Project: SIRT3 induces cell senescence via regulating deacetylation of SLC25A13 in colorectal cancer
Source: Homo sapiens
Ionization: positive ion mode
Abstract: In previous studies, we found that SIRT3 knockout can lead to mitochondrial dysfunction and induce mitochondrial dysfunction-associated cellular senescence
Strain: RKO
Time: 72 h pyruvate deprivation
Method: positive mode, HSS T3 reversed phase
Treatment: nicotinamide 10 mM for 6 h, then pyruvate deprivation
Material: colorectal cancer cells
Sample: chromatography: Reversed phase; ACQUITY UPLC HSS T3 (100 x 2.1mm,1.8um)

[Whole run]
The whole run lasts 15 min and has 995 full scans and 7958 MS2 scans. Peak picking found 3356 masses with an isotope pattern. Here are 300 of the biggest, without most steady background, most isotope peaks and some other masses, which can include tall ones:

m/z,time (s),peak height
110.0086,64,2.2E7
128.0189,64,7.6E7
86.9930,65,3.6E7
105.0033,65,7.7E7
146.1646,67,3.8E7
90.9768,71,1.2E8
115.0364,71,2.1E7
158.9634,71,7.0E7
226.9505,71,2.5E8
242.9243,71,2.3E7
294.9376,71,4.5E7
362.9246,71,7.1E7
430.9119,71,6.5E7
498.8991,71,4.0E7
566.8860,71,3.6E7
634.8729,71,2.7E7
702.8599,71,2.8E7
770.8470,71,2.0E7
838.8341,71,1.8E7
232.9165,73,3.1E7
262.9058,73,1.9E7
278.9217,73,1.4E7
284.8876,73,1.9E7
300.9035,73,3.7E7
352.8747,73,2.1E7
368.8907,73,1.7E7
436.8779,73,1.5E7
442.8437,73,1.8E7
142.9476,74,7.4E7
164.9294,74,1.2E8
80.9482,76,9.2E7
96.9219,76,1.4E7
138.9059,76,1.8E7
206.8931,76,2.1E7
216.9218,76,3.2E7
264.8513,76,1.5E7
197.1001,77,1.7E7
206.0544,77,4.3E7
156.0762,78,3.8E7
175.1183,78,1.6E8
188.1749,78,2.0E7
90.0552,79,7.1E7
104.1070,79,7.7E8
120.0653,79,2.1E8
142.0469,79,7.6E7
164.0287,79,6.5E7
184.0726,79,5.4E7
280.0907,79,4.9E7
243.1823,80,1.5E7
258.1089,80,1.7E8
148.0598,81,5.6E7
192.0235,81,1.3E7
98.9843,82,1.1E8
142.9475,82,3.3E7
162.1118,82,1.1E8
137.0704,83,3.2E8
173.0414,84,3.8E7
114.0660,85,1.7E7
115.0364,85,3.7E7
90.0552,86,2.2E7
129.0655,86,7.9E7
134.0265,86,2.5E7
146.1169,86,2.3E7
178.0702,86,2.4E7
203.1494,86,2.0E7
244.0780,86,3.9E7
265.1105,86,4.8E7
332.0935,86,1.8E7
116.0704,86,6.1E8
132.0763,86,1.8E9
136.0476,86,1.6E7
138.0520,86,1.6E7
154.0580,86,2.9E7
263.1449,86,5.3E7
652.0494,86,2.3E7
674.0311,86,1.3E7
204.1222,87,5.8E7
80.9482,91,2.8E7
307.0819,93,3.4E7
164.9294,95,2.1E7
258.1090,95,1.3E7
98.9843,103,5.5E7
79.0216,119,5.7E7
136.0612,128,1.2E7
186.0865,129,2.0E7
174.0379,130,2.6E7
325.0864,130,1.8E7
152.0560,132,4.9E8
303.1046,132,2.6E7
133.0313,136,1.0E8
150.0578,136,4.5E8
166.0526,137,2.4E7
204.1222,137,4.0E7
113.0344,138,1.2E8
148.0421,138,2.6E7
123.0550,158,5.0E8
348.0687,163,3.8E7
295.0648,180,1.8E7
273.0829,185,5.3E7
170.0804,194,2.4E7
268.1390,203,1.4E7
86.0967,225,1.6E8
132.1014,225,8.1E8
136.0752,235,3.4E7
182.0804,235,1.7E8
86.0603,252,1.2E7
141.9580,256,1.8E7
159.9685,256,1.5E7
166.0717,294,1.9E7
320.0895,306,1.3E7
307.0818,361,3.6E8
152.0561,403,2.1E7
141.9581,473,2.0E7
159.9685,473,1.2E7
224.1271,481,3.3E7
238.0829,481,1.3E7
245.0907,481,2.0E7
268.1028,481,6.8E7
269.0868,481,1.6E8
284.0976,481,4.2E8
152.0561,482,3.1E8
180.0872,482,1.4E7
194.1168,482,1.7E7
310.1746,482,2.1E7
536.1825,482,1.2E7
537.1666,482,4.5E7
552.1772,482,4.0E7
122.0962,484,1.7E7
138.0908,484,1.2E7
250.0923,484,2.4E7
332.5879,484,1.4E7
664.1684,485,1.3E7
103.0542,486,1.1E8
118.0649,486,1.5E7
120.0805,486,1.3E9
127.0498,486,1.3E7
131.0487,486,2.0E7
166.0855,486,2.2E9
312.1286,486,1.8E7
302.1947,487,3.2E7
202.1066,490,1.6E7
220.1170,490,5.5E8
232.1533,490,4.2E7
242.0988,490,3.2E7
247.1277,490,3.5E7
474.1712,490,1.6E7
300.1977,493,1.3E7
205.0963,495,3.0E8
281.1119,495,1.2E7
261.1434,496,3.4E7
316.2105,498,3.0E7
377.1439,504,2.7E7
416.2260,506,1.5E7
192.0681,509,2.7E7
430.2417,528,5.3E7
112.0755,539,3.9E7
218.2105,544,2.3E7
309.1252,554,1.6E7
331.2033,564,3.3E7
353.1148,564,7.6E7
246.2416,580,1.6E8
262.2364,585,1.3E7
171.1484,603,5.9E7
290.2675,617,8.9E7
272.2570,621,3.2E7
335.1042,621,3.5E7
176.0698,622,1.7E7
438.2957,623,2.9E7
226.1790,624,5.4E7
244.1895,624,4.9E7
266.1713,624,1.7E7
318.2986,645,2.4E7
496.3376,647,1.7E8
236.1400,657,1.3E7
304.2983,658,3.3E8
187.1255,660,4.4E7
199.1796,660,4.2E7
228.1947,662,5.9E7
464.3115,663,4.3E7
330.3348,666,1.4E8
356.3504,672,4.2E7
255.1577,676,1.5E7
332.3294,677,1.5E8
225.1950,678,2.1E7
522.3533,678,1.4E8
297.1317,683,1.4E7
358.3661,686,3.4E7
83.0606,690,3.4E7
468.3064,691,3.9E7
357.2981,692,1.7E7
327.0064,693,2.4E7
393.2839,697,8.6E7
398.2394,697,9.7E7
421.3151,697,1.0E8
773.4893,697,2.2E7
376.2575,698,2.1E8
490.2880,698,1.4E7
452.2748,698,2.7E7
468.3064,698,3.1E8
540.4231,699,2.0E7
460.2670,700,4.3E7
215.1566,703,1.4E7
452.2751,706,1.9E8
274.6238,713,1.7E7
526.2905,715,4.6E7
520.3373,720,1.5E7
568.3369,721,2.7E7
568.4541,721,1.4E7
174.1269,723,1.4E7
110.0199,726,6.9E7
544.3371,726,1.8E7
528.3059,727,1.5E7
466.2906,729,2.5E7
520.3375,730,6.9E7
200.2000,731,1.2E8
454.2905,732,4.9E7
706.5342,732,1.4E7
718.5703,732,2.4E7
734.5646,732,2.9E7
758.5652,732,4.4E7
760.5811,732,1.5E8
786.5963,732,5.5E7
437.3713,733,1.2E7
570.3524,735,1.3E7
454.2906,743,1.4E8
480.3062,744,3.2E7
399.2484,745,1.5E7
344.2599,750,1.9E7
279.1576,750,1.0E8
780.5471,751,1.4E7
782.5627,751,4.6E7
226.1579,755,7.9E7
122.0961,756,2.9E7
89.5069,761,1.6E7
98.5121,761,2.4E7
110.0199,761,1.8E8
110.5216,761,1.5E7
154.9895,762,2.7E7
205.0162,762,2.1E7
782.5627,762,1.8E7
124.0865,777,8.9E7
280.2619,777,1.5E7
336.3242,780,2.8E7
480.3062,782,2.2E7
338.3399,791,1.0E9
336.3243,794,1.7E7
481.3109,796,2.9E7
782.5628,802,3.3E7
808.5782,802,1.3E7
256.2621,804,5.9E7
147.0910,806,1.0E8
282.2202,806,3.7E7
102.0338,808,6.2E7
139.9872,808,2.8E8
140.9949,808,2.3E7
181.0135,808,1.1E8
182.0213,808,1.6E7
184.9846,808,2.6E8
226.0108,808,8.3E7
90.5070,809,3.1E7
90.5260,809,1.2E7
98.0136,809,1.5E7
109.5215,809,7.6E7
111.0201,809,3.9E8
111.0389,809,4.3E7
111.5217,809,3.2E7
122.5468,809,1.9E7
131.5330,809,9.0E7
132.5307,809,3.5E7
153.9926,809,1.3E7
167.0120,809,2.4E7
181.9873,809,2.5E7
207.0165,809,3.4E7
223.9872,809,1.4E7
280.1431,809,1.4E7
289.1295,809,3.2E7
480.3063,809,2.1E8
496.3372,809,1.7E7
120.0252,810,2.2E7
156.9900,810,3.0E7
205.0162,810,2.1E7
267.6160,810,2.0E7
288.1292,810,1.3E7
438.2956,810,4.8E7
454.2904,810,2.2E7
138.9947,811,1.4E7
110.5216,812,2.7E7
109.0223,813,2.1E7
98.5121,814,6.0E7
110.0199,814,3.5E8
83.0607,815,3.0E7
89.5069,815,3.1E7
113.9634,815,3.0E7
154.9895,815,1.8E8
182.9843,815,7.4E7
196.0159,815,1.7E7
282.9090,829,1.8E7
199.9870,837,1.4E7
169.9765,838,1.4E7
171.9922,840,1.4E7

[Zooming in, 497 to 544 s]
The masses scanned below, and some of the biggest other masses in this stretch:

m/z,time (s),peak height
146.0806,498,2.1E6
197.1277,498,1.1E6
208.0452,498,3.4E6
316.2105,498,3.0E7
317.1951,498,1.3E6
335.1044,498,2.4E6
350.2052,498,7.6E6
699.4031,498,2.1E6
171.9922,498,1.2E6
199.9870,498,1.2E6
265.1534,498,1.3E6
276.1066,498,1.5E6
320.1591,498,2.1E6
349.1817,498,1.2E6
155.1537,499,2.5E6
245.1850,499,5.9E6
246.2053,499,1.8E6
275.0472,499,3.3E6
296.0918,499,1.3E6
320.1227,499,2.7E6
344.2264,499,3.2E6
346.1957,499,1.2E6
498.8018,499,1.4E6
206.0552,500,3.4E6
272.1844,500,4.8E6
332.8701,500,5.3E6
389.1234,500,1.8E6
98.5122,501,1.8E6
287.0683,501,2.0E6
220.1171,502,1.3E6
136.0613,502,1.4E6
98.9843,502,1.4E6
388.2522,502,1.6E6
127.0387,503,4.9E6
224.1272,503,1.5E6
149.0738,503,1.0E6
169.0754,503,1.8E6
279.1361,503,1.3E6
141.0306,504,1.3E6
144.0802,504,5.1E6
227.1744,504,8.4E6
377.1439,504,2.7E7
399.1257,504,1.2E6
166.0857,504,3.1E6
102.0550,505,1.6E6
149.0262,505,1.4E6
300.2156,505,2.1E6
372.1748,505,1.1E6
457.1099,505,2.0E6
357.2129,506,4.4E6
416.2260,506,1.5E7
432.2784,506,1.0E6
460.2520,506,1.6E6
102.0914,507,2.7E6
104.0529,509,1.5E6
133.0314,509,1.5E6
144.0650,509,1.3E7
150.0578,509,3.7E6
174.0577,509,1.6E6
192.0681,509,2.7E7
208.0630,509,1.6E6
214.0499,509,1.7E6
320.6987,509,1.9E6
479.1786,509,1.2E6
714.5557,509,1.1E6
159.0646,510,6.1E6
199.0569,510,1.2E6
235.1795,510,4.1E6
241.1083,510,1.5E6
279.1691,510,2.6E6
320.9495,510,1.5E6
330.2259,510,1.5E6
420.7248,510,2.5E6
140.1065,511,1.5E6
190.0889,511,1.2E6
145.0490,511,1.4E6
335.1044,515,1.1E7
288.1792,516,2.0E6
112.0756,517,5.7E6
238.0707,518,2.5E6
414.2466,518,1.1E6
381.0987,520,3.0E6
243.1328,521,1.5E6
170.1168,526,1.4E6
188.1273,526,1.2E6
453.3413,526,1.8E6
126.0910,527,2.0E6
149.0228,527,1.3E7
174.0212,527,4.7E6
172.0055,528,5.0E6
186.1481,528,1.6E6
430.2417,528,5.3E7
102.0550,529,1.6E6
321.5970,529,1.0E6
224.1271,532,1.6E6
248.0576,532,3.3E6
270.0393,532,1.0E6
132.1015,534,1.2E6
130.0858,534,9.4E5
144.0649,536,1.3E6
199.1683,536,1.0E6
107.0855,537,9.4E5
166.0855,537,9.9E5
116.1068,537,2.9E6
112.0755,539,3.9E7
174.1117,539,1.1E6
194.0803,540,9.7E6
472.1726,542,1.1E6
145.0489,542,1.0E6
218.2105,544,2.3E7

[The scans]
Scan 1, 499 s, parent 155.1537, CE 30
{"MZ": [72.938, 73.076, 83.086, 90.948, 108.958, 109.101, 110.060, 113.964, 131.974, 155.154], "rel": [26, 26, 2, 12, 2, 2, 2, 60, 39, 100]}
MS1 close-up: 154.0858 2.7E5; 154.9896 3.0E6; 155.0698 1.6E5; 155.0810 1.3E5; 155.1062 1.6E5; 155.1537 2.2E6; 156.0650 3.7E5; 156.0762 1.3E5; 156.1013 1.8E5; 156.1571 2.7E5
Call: Best ion formula, uncertain: C9H19N2+. The call may need more than this one scan. Some main peaks are unassigned, so the spectrum may be mixed. The spectrum may be mixed.

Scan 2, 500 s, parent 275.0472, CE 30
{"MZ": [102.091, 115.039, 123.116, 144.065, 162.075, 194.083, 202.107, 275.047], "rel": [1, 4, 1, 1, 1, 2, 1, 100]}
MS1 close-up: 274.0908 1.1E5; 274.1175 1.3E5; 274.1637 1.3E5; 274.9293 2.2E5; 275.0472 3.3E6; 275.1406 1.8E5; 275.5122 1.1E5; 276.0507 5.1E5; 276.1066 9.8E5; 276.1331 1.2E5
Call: Tentatively Ensulizole, O=S(=O)(O)c1ccc2nc(-c3ccccc3)[nH]c2c1 (C13H10N2O3S, [M+H]+). Confidence 0.62.
Assigned peaks:
- 115.039 C5H7O3+
- 194.083 C13H10N2+•
- 275.047 precursor
Structure candidates for C13H10N2O3S [M+H]+, most likely first:
- Ensulizole, O=S(=O)(O)c1ccc2nc(-c3ccccc3)[nH]c2c1 (62%)
- other (38%)

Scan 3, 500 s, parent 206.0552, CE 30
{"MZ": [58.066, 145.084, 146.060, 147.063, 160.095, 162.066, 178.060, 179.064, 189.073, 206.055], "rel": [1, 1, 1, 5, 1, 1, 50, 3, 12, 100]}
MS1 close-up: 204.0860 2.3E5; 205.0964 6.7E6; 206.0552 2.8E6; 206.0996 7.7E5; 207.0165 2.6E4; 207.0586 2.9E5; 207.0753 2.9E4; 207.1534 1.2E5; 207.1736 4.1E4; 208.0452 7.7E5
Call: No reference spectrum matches. Ranked ion formulas (unconfirmed): C9H8N3O3+ 0.84. Top candidate: [M+H]+ of C9H7N3O3. Neutral losses: CO to 178.060.

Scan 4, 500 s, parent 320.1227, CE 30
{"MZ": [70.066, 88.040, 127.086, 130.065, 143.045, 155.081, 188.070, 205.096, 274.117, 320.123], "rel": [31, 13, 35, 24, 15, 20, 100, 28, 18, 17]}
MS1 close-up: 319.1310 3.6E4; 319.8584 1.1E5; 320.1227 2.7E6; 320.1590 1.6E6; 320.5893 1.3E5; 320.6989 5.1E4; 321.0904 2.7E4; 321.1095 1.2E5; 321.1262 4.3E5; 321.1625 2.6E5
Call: [M+H]+ of C15H17N3O5; probably aspartyltryptophan, NC(CC(=O)O)C(=O)NC(Cc1c[nH]c2ccccc12)C(=O)O or a near isomer. Confidence 0.72. Class: Carboxylic acids and derivatives.
Assigned peaks:
- 70.066 C4H8N+
- 88.040 C3H6NO2+
- 127.086 C6H11N2O+
- 130.065 C9H8N+
- 143.045 C5H7N2O3+
- 155.081 C7H11N2O2+
- 188.070 C11H10NO2+
- 205.096 C11H13N2O2+
- 320.123 precursor

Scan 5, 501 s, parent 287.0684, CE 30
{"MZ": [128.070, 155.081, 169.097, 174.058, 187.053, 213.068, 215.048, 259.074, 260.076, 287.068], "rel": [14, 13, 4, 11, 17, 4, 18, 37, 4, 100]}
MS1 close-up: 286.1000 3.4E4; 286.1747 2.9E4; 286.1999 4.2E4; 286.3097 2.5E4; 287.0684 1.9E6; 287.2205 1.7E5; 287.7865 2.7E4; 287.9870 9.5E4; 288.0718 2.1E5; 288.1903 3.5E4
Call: Best ion formula, uncertain: C11H15N2O5S+. Confidence 0.55.
Assigned peaks:
- 128.070 C6H10NO2+
- 155.081 C7H11N2O2+
- 169.097 C8H13N2O2+
- 174.058 C7H12NO2S+
- 187.053 C7H11N2O2S+
- 215.048 C8H11N2O3S+
- 259.074 C10H15N2O4S+
- 287.068 precursor

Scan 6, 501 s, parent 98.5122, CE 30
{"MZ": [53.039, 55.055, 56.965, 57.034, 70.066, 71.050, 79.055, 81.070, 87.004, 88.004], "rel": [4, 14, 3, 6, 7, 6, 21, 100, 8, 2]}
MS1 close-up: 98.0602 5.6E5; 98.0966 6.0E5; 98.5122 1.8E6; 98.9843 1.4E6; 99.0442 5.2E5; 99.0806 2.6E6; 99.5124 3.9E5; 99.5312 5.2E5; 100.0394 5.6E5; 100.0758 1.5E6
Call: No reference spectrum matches. No formula scored well. The spectrum may be mixed.

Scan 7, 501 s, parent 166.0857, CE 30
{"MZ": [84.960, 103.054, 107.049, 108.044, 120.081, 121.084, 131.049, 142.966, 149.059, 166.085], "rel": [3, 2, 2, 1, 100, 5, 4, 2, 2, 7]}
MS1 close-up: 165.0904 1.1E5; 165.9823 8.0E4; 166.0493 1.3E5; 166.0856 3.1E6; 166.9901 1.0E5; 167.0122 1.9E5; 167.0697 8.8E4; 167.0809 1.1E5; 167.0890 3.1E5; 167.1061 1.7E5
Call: Level 2: Phenylalanine | C9H11NO2 | [M+H]+ | NC(Cc1ccccc1)C(=O)O.
Assigned peaks:
- 103.054 C8H7+
- 107.049 C7H7O+
- 120.081 C8H10N+
- 131.049 C9H7O+
- 149.059 C9H9O2+
- 166.085 precursor

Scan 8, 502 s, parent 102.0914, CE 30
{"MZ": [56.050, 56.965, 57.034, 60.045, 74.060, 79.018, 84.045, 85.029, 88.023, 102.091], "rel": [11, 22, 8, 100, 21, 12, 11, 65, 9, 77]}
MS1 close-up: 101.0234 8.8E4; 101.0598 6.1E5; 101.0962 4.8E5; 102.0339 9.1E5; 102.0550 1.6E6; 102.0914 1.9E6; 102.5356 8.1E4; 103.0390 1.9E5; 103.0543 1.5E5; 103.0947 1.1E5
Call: The ion is C5H12NO+. Confidence 0.90.
Assigned peaks:
- 56.050 C3H6N+
- 57.034 C3H5O+
- 60.045 C2H6NO+
- 74.060 C3H8NO+
- 102.091 precursor

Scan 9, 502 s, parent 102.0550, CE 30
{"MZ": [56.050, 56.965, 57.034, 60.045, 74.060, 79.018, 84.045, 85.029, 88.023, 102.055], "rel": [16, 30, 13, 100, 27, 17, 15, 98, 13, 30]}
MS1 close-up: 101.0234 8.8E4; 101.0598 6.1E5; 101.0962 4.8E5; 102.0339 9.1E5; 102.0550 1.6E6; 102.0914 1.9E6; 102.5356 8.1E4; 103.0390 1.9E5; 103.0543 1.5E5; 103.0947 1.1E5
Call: The ion is C4H8NO2+. Confidence 0.99.
Assigned peaks:
- 56.050 C3H6N+
- 57.034 C3H5O+
- 60.045 C2H6NO+
- 74.060 C3H8NO+
- 84.045 C4H6NO+
- 85.029 C4H5O2+
- 102.055 precursor

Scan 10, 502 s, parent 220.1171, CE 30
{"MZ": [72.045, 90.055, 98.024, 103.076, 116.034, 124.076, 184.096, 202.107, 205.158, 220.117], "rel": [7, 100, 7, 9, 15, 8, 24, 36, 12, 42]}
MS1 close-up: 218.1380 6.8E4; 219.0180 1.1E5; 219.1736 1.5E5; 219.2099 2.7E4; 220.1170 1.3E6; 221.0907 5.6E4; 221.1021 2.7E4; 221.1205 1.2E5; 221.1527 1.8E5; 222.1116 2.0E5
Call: Neutral formula C9H17NO5 ([M+H]+); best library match pantothenic acid, SMILES CC(C)(CO)C(O)C(=O)NCCC(=O)O. Compound class: Organooxygen compounds.
Assigned peaks:
- 72.045 C3H6NO+
- 90.055 C3H8NO2+
- 98.024 C4H4NO2+
- 103.076 C5H11O2+
- 116.034 C4H6NO3+
- 124.076 C7H10NO+
- 184.096 C9H14NO3+
- 202.107 C9H16NO4+
- 220.117 precursor

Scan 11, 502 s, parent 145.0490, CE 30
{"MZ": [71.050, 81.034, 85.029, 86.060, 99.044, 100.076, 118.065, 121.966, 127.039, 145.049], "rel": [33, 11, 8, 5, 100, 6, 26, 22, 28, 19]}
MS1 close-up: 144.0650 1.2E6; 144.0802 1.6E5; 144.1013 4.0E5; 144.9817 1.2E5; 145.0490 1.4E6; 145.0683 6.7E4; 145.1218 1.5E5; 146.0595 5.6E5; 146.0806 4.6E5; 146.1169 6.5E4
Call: The ion is C6H9O4+. Confidence 1.00.
Assigned peaks:
- 71.050 C4H7O+
- 81.034 C5H5O+
- 85.029 C4H5O2+
- 99.044 C5H7O2+
- 127.039 C6H7O3+
- 145.049 precursor

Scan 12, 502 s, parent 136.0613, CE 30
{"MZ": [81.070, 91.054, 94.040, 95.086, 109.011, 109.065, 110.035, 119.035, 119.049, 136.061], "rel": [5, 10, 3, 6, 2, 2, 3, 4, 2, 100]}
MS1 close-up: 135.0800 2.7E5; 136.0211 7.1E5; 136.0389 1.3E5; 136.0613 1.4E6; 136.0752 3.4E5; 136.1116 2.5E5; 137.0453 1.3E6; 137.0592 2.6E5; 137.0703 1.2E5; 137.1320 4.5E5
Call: The ion is C5H6N5+. The spectrum may be mixed.

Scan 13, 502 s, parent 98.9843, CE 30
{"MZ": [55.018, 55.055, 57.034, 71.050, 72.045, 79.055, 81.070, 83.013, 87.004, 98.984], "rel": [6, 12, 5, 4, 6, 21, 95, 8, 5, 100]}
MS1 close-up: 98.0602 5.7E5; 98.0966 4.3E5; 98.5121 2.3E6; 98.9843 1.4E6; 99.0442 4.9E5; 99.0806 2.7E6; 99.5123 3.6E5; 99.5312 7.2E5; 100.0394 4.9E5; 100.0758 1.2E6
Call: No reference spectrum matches. No formula scored well. The spectrum may be mixed.

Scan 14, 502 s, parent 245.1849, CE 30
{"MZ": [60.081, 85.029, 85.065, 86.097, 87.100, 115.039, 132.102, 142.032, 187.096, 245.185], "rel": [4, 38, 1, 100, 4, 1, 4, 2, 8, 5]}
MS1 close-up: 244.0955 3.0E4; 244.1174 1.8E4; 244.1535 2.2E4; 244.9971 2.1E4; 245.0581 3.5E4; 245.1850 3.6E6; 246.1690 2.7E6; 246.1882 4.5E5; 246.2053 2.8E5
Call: Tentatively Leucylleucine, CC(C)CC(N)C(=O)NC(CC(C)C)C(=O)O or a related isomer (C12H24N2O3, [M+H]+). Confidence 0.56. Class: Carboxylic acids and derivatives.
Assigned peaks:
- 60.081 C3H10N+
- 85.029 C4H5O2+
- 86.097 C5H12N+
- 245.185 precursor

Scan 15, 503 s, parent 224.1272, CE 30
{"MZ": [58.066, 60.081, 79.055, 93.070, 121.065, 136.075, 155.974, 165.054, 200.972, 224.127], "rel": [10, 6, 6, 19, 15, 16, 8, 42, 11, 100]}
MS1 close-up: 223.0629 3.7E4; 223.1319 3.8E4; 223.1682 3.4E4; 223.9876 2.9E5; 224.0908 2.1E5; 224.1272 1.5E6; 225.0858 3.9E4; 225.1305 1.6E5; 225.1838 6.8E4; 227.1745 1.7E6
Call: The ion is C12H18NO3+. Confidence 1.00.
Assigned peaks:
- 58.066 C3H8N+
- 60.081 C3H10N+
- 79.055 C6H7+
- 93.070 C7H9+
- 121.065 C8H9O+
- 136.075 C8H10NO+
- 165.054 C9H9O3+
- 224.127 precursor

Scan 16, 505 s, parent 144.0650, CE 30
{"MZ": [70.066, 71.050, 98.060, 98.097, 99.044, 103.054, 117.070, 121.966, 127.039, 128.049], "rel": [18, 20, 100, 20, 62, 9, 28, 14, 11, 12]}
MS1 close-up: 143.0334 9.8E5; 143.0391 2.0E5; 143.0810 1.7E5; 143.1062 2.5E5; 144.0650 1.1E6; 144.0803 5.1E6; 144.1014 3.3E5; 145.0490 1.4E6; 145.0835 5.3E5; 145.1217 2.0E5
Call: The ion is C6H10NO3+. Possibly formed in the source. Confidence 1.00.
Assigned peaks:
- 70.066 C4H8N+
- 71.050 C4H7O+
- 98.060 C5H8NO+
- 99.044 C5H7O2+
- 127.039 C6H7O3+

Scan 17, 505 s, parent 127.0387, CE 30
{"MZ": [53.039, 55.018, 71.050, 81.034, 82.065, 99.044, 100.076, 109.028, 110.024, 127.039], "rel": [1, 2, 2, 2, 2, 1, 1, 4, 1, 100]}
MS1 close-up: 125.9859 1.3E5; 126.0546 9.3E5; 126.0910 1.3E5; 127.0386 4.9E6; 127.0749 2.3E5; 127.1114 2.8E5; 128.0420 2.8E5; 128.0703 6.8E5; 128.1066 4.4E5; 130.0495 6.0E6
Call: The ion is C6H7O3+. Confidence 1.00.
Assigned peaks:
- 53.039 C4H5+
- 55.018 C3H3O+
- 71.050 C4H7O+
- 81.034 C5H5O+
- 99.044 C5H7O2+
- 109.028 C6H5O2+
- 127.039 precursor

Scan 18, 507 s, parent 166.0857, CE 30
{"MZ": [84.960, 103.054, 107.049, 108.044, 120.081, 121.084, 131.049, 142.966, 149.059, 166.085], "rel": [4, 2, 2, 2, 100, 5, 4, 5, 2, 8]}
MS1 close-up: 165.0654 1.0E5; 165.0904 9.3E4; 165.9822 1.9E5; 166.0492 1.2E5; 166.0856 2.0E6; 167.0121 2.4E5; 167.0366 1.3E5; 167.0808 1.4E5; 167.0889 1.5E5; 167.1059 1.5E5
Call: The ion is C9H12NO2+. Confidence 1.00. Class: Carboxylic acids and derivatives.
Assigned peaks:
- 120.081 C8H10N+
- 166.085 precursor

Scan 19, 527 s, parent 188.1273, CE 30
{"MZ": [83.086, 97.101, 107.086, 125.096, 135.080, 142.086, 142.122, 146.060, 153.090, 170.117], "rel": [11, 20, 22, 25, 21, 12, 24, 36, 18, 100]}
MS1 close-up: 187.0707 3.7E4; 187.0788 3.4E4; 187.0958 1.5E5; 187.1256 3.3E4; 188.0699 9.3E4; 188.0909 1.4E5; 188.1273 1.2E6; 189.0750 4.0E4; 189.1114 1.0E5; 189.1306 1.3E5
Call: Ion C9H18NO3+, likely [M+H]+ of C9H17NO3; structure open. Confidence 0.90.
Assigned peaks:
- 83.086 C6H11+
- 97.101 C7H13+
- 107.086 C8H11+
- 125.096 C8H13O+
- 135.080 C9H11O+
- 142.086 C7H12NO2+
- 142.122 C8H16NO+
- 153.090 C9H13O2+
- 170.117 C9H16NO2+

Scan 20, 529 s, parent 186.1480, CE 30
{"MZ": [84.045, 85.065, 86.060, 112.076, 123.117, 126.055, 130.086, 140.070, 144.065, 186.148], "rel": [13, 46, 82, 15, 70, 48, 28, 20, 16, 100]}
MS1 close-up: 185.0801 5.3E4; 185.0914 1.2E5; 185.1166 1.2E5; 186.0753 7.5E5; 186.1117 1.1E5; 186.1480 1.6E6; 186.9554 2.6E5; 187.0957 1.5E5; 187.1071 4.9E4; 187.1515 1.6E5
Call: The ion is C10H20NO2+. Confidence 0.99.
Assigned peaks:
- 84.045 C4H6NO+
- 85.065 C5H9O+
- 86.060 C4H8NO+
- 112.076 C6H10NO+
- 123.117 C9H15+
- 130.086 C6H12NO2+
- 186.148 precursor

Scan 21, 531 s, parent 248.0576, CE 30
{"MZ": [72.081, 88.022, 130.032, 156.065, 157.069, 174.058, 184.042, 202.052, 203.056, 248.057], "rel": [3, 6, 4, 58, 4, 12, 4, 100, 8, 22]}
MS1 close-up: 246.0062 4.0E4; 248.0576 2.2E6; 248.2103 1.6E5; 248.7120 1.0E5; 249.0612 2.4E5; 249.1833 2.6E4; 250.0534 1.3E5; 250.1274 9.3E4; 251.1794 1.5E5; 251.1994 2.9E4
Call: The ion is C9H14NO5S+. Confidence 0.96. Class: Carboxylic acids and derivatives.
Assigned peaks:
- 88.022 C3H6NS+
- 130.032 C5H8NOS+
- 156.065 C7H10NO3+
- 174.058 C7H12NO2S+
- 184.042 C8H10NO2S+
- 202.052 C8H12NO3S+
- 248.057 precursor

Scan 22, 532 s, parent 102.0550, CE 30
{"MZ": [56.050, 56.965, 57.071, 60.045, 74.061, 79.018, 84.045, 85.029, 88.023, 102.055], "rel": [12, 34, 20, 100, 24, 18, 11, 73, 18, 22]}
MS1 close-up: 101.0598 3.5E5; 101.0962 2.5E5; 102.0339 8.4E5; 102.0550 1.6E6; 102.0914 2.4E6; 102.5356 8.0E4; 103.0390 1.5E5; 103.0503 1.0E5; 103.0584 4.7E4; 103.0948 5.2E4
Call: The ion is C4H8NO2+. Confidence 0.99.
Assigned peaks:
- 56.050 C3H6N+
- 60.045 C2H6NO+
- 74.061 C3H8NO+
- 84.045 C4H6NO+
- 85.029 C4H5O2+
- 102.055 precursor

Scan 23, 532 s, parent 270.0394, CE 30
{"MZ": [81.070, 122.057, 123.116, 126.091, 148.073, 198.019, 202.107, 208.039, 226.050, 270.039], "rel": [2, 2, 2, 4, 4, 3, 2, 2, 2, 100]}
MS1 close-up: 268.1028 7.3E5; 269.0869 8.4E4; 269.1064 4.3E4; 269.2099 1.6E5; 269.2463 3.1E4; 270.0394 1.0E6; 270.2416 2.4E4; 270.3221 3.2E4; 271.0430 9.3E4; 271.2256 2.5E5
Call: The ion is C9H13NNaO5S+. Confidence 0.94. Class: Carboxylic acids and derivatives. This ion alone may not settle the call.
Assigned peaks:
- 81.070 C6H9+
- 122.057 C5H9NNaO+
- 126.091 C7H12NO+
- 148.073 C7H11NNaO+
- 198.019 C6H9NNaO3S+
- 208.039 C8H11NNaO2S+
- 226.050 C8H13NNaO3S+
- 270.039 precursor

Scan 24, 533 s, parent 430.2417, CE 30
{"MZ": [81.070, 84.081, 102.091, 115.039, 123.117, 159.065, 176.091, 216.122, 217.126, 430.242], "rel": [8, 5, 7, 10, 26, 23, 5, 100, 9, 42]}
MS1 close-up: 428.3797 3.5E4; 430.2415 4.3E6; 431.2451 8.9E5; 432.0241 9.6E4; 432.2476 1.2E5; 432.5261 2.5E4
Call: The ion is C21H36NO8+. Confidence 0.99. Class: Carboxylic acids and derivatives.
Assigned peaks:
- 81.070 C6H9+
- 84.081 C5H10N+
- 102.091 C5H12NO+
- 115.039 C5H7O3+
- 123.117 C9H15+
- 159.065 C7H11O4+
- 176.091 C7H14NO4+
- 216.122 C10H18NO4+
- 430.242 precursor

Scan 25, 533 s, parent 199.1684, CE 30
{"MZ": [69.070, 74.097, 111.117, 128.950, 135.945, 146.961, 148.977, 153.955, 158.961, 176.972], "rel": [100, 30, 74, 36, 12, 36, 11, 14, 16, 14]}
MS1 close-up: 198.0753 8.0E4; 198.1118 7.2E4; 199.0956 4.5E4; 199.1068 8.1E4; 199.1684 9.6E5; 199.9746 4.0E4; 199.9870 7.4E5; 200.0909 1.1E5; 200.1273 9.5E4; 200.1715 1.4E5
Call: Ion C12H23O2+, likely [M+H]+ of C12H22O2; structure open. Confidence 0.93.
Assigned peaks:
- 69.070 C5H9+
- 111.117 C8H15+

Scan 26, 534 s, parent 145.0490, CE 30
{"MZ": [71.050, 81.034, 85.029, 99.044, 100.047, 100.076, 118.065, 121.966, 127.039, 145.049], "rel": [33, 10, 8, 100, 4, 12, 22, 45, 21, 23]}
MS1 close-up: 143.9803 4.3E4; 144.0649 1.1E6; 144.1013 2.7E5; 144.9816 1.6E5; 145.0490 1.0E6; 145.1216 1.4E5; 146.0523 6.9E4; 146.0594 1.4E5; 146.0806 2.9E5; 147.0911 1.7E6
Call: The ion is C6H9O4+. Confidence 1.00.
Assigned peaks:
- 71.050 C4H7O+
- 81.034 C5H5O+
- 85.029 C4H5O2+
- 99.044 C5H7O2+
- 127.039 C6H7O3+
- 145.049 precursor

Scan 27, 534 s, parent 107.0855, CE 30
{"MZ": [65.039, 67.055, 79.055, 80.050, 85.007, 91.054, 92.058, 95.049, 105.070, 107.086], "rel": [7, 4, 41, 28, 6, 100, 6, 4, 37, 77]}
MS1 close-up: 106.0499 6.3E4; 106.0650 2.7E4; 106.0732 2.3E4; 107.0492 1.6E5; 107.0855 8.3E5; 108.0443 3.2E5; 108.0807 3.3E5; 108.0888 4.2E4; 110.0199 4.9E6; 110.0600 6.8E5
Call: The ion is C8H11+. Confidence 1.00.
Assigned peaks:
- 65.039 C5H5+
- 67.055 C5H7+
- 79.055 C6H7+
- 91.054 C7H7+
- 107.086 precursor
Structure candidates for C8H12O [M+H-H2O]+, most likely first:
- 2,5-dimethylcyclohexa-2,4-dien-1-ol, CC1=CC=C(C)C(O)C1 (7%)
- 1,5-dimethylcyclohexa-2,4-dien-1-ol, CC1=CC=CC(C)(O)C1 (6%)
- 1,4-dimethylcyclohexa-2,4-dien-1-ol, CC1=CCC(C)(O)C=C1 (5%)
- other (82%)

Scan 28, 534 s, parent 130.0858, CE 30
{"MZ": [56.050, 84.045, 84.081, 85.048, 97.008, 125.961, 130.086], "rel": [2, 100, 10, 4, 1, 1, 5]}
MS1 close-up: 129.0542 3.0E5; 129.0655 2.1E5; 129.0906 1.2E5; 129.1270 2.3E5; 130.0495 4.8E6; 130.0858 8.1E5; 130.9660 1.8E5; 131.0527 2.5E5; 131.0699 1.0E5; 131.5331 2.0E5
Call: The ion is C6H12NO2+. Confidence 1.00.
Assigned peaks:
- 84.045 C4H6NO+
- 84.081 C5H10N+
- 130.086 precursor

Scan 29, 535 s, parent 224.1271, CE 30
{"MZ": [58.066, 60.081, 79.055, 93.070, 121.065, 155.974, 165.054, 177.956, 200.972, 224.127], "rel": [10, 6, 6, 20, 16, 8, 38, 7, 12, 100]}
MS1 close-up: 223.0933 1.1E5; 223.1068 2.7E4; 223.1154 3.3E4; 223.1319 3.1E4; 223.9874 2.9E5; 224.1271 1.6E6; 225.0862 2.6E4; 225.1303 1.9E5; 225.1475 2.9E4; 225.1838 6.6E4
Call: The ion is C12H18NO3+. Confidence 1.00.
Assigned peaks:
- 58.066 C3H8N+
- 60.081 C3H10N+
- 79.055 C6H7+
- 93.070 C7H9+
- 121.065 C8H9O+
- 165.054 C9H9O3+
- 224.127 precursor

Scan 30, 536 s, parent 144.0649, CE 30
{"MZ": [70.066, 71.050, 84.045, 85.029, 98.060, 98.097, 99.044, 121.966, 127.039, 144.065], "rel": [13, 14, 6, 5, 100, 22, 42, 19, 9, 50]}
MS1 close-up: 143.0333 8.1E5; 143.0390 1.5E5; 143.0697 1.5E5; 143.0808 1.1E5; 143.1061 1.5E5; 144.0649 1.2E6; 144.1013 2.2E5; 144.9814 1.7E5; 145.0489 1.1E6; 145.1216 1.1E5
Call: The ion is C6H10NO3+. Confidence 1.00.
Assigned peaks:
- 70.066 C4H8N+
- 71.050 C4H7O+
- 84.045 C4H6NO+
- 85.029 C4H5O2+
- 98.060 C5H8NO+
- 99.044 C5H7O2+
- 127.039 C6H7O3+
- 144.065 precursor

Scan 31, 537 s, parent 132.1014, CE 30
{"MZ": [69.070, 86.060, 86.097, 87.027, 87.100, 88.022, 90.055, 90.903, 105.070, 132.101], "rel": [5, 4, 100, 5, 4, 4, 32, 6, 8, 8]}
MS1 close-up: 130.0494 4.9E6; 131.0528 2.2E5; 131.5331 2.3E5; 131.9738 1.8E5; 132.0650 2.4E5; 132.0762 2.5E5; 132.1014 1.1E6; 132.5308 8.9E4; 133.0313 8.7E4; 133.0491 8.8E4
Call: The ion is C6H14NO2+. Confidence 1.00. Class: Carboxylic acids and derivatives.
Assigned peaks:
- 69.070 C5H9+
- 86.060 C4H8NO+
- 86.097 C5H12N+
- 90.055 C3H8NO2+
- 132.101 precursor

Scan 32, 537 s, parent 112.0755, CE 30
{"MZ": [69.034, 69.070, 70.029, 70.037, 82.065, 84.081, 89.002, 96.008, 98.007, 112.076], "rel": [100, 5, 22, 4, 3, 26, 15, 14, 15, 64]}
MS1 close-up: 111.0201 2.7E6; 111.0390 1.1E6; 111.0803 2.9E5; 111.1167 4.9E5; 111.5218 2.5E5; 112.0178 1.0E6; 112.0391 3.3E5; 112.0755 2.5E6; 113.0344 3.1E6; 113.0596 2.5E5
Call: Ion C6H10NO+, likely [M+H]+ of C6H9NO; structure open. Confidence 0.83.
Assigned peaks:
- 69.034 C4H5O+
- 69.070 C5H9+
- 70.029 C3H4NO+
- 84.081 C5H10N+
- 112.076 precursor
Structure candidates for C6H9NO [M+H]+, most likely first:
- N-Vinyl-2-pyrrolidone, C=CN1CCCC1=O (43%)
- 1-(aziridin-1-yl)-2-methylprop-2-en-1-one, C=C(C)C(=O)N1CC1 (4%)
- 1-(aziridin-1-yl)but-2-en-1-one, CC=CC(=O)N1CC1 (4%)
- aziridin-1-yl(cyclopropyl)methanone, O=C(C1CC1)N1CC1 (3%)
- N-ethylidene-2-methylprop-2-enamide, C=C(C)C(=O)N=CC (3%)
- other (43%)

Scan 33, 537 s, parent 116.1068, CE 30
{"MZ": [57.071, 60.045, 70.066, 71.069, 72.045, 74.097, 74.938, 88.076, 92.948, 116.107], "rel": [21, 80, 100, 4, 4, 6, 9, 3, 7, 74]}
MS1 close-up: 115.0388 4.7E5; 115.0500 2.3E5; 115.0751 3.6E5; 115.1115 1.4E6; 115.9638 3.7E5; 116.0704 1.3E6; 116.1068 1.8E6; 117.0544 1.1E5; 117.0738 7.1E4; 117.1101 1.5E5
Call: The ion is C6H14NO+. Confidence 0.99.
Assigned peaks:
- 57.071 C4H9+
- 60.045 C2H6NO+
- 70.066 C4H8N+
- 74.097 C4H12N+
- 116.107 precursor

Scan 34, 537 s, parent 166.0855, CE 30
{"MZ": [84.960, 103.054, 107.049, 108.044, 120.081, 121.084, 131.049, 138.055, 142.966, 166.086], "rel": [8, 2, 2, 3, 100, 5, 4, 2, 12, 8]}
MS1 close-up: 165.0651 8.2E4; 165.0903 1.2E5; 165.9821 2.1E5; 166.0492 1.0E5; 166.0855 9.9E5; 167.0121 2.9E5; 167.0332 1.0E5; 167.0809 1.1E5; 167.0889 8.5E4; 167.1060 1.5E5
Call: The ion is C9H12NO2+. Confidence 1.00. Class: Carboxylic acids and derivatives.
Assigned peaks:
- 120.081 C8H10N+
- 166.086 precursor

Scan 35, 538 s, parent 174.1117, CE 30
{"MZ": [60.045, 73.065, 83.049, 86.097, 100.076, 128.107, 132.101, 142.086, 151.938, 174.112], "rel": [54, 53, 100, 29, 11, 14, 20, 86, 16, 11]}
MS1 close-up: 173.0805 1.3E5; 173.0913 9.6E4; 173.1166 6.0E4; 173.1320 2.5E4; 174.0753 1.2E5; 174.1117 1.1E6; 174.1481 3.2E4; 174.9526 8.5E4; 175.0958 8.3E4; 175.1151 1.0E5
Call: Ion C8H16NO3+, likely [M+H]+ of C8H15NO3; structure open. Confidence 0.92.
Assigned peaks:
- 60.045 C2H6NO+
- 73.065 C4H9O+
- 83.049 C5H7O+
- 86.097 C5H12N+
- 100.076 C5H10NO+
- 128.107 C7H14NO+
- 132.101 C6H14NO2+
- 142.086 C7H12NO2+
- 174.112 precursor

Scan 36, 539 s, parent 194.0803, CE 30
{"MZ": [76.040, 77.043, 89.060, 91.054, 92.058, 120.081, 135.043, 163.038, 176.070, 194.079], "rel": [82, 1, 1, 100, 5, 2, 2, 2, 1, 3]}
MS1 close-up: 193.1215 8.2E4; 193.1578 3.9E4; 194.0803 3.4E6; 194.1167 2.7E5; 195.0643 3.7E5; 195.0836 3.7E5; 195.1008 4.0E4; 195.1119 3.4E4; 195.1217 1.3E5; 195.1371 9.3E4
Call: Neutral formula C10H11NO3 ([M+H]+); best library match Phenylacetylglycine, SMILES c1(CC(O)=NCC(=O)O)ccccc1.
Assigned peaks:
- 76.040 C2H6NO2+
- 91.054 C7H7+ benzyl/tropylium
- 120.081 C8H10N+
- 176.070 C10H10NO2+
- 194.079 precursor

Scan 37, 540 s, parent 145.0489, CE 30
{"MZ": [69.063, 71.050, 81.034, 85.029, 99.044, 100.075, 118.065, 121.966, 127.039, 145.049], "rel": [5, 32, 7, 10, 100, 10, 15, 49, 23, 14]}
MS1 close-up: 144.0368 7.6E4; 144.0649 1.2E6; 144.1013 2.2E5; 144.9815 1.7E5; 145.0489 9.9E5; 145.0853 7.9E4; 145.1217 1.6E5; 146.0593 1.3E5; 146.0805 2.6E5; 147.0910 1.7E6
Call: The ion is C6H9O4+. Confidence 1.00.
Assigned peaks:
- 71.050 C4H7O+
- 81.034 C5H5O+
- 85.029 C4H5O2+
- 99.044 C5H7O2+
- 127.039 C6H7O3+
- 145.049 precursor

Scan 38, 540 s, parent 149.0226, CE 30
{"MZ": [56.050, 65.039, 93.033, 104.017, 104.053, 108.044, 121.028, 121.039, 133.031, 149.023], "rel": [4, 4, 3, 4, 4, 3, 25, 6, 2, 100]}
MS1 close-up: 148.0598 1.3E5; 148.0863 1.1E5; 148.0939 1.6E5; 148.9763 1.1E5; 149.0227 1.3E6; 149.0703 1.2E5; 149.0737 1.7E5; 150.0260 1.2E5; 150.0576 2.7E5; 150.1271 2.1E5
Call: The ion is C8H5O3+. Confidence 1.00.
Assigned peaks:
- 65.039 C5H5+
- 93.033 C6H5O+
- 121.028 C7H5O2+
- 149.023 precursor

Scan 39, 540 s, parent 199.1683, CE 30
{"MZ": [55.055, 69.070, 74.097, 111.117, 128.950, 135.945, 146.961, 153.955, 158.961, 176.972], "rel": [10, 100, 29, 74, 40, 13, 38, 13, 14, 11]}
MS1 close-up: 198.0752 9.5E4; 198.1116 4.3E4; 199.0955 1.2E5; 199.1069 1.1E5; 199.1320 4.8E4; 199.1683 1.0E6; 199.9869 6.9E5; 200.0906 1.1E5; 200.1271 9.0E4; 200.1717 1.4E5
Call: The ion is C12H23O2+. Confidence 0.97.
Assigned peaks:
- 55.055 C4H7+
- 69.070 C5H9+
- 111.117 C8H15+

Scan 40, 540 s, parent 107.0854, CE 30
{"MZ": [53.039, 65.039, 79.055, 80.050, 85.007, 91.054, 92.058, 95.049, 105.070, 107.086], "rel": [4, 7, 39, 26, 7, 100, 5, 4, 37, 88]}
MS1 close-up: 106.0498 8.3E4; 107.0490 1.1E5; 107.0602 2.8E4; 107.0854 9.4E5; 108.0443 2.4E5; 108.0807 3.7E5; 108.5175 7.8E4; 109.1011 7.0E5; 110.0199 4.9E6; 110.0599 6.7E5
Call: The ion is C8H11+. Confidence 1.00.
Assigned peaks:
- 65.039 C5H5+
- 79.055 C6H7+
- 91.054 C7H7+
- 107.086 precursor
Structure candidates for C8H12O [M+H-H2O]+, most likely first:
- 2,5-dimethylcyclohexa-2,4-dien-1-ol, CC1=CC=C(C)C(O)C1 (7%)
- 1,5-dimethylcyclohexa-2,4-dien-1-ol, CC1=CC=CC(C)(O)C1 (6%)
- 1,4-dimethylcyclohexa-2,4-dien-1-ol, CC1=CCC(C)(O)C=C1 (5%)
- other (82%)

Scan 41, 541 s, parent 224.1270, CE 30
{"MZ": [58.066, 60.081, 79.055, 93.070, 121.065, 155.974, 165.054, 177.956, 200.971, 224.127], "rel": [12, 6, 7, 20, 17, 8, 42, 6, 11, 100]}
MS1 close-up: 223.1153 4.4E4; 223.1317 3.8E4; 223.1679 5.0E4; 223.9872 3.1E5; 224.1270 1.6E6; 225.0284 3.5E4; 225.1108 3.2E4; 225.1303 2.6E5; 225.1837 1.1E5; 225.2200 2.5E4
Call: The ion is C12H18NO3+. Confidence 1.00.
Assigned peaks:
- 58.066 C3H8N+
- 60.081 C3H10N+
- 79.055 C6H7+
- 93.070 C7H9+
- 121.065 C8H9O+
- 165.054 C9H9O3+
- 224.127 precursor

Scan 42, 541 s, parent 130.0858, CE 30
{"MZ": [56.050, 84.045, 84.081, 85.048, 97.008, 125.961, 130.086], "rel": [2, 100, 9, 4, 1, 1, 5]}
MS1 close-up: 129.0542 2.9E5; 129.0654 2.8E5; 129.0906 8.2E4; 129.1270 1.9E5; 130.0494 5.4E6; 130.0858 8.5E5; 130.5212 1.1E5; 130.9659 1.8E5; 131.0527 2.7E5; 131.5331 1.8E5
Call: The ion is C6H12NO2+. Confidence 1.00.
Assigned peaks:
- 84.045 C4H6NO+
- 84.081 C5H10N+
- 130.086 precursor

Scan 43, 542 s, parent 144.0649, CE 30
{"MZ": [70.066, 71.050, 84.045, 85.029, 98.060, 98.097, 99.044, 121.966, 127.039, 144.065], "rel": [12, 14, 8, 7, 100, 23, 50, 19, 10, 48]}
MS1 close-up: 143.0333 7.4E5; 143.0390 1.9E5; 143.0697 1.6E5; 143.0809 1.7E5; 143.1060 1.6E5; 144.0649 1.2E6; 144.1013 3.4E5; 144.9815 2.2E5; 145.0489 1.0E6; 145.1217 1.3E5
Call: The ion is C6H10NO3+. Confidence 1.00.
Assigned peaks:
- 70.066 C4H8N+
- 71.050 C4H7O+
- 84.045 C4H6NO+
- 85.029 C4H5O2+
- 98.060 C5H8NO+
- 99.044 C5H7O2+
- 127.039 C6H7O3+
- 144.065 precursor

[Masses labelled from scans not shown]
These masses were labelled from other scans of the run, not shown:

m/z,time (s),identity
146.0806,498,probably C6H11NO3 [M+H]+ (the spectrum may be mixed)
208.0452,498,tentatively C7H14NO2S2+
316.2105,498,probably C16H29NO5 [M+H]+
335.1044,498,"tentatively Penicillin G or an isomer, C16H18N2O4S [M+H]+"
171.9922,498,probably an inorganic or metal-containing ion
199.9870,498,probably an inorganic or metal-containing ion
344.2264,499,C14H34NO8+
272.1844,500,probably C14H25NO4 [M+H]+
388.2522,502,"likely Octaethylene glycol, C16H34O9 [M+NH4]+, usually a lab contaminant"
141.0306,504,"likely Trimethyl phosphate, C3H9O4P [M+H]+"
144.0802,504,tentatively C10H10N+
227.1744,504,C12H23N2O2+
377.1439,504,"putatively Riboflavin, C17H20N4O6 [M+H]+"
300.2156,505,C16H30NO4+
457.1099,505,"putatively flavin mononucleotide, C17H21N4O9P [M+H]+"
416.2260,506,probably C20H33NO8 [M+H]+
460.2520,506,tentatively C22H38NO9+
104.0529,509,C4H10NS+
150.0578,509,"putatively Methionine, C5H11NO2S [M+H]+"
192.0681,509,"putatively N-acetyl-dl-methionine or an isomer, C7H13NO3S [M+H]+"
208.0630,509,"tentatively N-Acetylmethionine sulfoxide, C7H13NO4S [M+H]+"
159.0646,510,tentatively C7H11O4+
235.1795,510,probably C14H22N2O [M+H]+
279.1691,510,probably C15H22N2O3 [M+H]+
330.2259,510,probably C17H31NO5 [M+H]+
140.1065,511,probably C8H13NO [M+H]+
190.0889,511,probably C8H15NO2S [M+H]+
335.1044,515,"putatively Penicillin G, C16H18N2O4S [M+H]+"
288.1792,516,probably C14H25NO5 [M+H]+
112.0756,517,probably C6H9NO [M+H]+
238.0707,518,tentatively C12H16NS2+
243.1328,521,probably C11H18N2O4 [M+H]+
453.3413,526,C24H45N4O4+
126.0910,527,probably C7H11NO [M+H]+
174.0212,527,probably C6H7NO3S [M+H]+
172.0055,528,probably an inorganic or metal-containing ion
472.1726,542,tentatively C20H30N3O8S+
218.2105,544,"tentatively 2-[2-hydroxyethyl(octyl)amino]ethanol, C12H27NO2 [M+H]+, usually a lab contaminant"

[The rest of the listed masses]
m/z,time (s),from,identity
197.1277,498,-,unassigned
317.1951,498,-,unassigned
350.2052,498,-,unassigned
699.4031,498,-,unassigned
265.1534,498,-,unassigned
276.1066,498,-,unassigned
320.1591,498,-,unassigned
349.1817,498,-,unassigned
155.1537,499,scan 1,tentatively C9H19N2+ (the spectrum may be mixed)
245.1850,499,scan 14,"tentatively Leucylleucine or an isomer, C12H24N2O3 [M+H]+"
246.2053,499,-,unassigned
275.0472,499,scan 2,"tentatively Ensulizole, C13H10N2O3S [M+H]+, usually a lab contaminant"
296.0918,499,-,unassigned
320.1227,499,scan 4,"likely aspartyltryptophan or an isomer, C15H17N3O5 [M+H]+"
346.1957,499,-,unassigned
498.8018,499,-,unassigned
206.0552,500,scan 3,unassigned
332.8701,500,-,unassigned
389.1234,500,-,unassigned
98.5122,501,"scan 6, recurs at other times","unassigned (perhaps background, or a peak's tail)"
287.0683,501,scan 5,tentatively C11H15N2O5S+
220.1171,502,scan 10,"putatively pantothenic acid, C9H17NO5 [M+H]+"
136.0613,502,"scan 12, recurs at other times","probably C5H6N5+ (the spectrum may be mixed) (perhaps background, or a peak's tail)"
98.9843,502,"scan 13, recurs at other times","unassigned (perhaps background, or a peak's tail)"
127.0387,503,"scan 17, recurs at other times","C6H7O3+ (perhaps background, or a peak's tail)"
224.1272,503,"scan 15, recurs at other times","C12H18NO3+ (perhaps background, or a peak's tail)"
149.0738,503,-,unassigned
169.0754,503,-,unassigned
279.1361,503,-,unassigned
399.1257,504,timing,probably [M+Na]+ of the molecule that gives 377.1439 (putatively Riboflavin)
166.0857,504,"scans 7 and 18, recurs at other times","putatively Phenylalanine, C9H11NO2 [M+H]+ (perhaps background, or a peak's tail)"
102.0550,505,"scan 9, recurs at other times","C4H8NO2+ (perhaps background, or a peak's tail)"
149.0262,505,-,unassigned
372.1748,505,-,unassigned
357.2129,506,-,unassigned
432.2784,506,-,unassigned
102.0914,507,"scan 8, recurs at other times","C5H12NO+ (perhaps background, or a peak's tail)"
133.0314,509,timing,probably [M+H-NH3]+ of the molecule that gives 150.0578 (putatively Methionine)
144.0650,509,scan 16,C6H10NO3+
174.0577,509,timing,probably [M+H-H2O]+ of the molecule that gives 192.0681 (putatively N-acetyl-dl-methionine or an isomer)
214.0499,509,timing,probably [M+Na]+ of the molecule that gives 192.0681 (putatively N-acetyl-dl-methionine or an isomer)
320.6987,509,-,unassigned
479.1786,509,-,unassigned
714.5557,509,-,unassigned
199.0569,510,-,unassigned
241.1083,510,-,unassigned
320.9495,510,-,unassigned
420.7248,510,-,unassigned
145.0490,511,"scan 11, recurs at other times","C6H9O4+ (perhaps background, or a peak's tail)"
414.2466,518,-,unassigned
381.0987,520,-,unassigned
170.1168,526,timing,probably [M+H-H2O]+ of the molecule that gives 188.1273 (C9H17NO3)
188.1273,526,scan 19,probably C9H17NO3 [M+H]+
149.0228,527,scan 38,C8H5O3+
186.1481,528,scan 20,C10H20NO2+
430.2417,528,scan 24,C21H36NO8+
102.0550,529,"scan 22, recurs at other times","C4H8NO2+ (perhaps background, or a peak's tail)"
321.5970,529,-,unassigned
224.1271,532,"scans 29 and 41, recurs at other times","C12H18NO3+ (perhaps background, or a peak's tail)"
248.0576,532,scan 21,C9H14NO5S+
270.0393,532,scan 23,probably C9H13NNaO5S+
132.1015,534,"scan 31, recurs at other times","C6H14NO2+ (perhaps background, or a peak's tail)"
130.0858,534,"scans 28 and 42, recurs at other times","C6H12NO2+ (perhaps background, or a peak's tail)"
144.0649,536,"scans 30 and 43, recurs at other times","C6H10NO3+ (perhaps background, or a peak's tail)"
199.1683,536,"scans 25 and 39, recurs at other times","probably C12H22O2 [M+H]+ (perhaps background, or a peak's tail)"
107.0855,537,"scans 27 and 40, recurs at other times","C8H11+ (perhaps background, or a peak's tail)"
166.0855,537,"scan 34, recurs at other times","C9H12NO2+ (perhaps background, or a peak's tail)"
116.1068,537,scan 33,C6H14NO+
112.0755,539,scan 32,probably C6H9NO [M+H]+
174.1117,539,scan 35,probably C8H15NO3 [M+H]+
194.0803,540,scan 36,"putatively Phenylacetylglycine, C10H11NO3 [M+H]+"
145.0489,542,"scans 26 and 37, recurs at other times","C6H9O4+ (perhaps background, or a peak's tail)"

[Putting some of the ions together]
- At 504 s, 2 masses probably come from one molecule, putatively Riboflavin (C17H20N4O6): 377.1439 [M+H]+ and 399.1257 [M+Na]+.
- At 509 s, 3 masses probably come from one molecule, putatively N-acetyl-dl-methionine or an isomer (C7H13NO3S): 192.0681 [M+H]+, 214.0499 [M+Na]+ and 174.0577 [M+H-H2O]+.
- At 509 s, 2 masses probably come from one molecule, putatively Methionine (C5H11NO2S): 150.0578 [M+H]+ and 133.0314 [M+H-NH3]+.
- At 526 s, 2 masses probably come from one molecule, C9H17NO3: 188.1273 [M+H]+ and 170.1168 [M+H-H2O]+.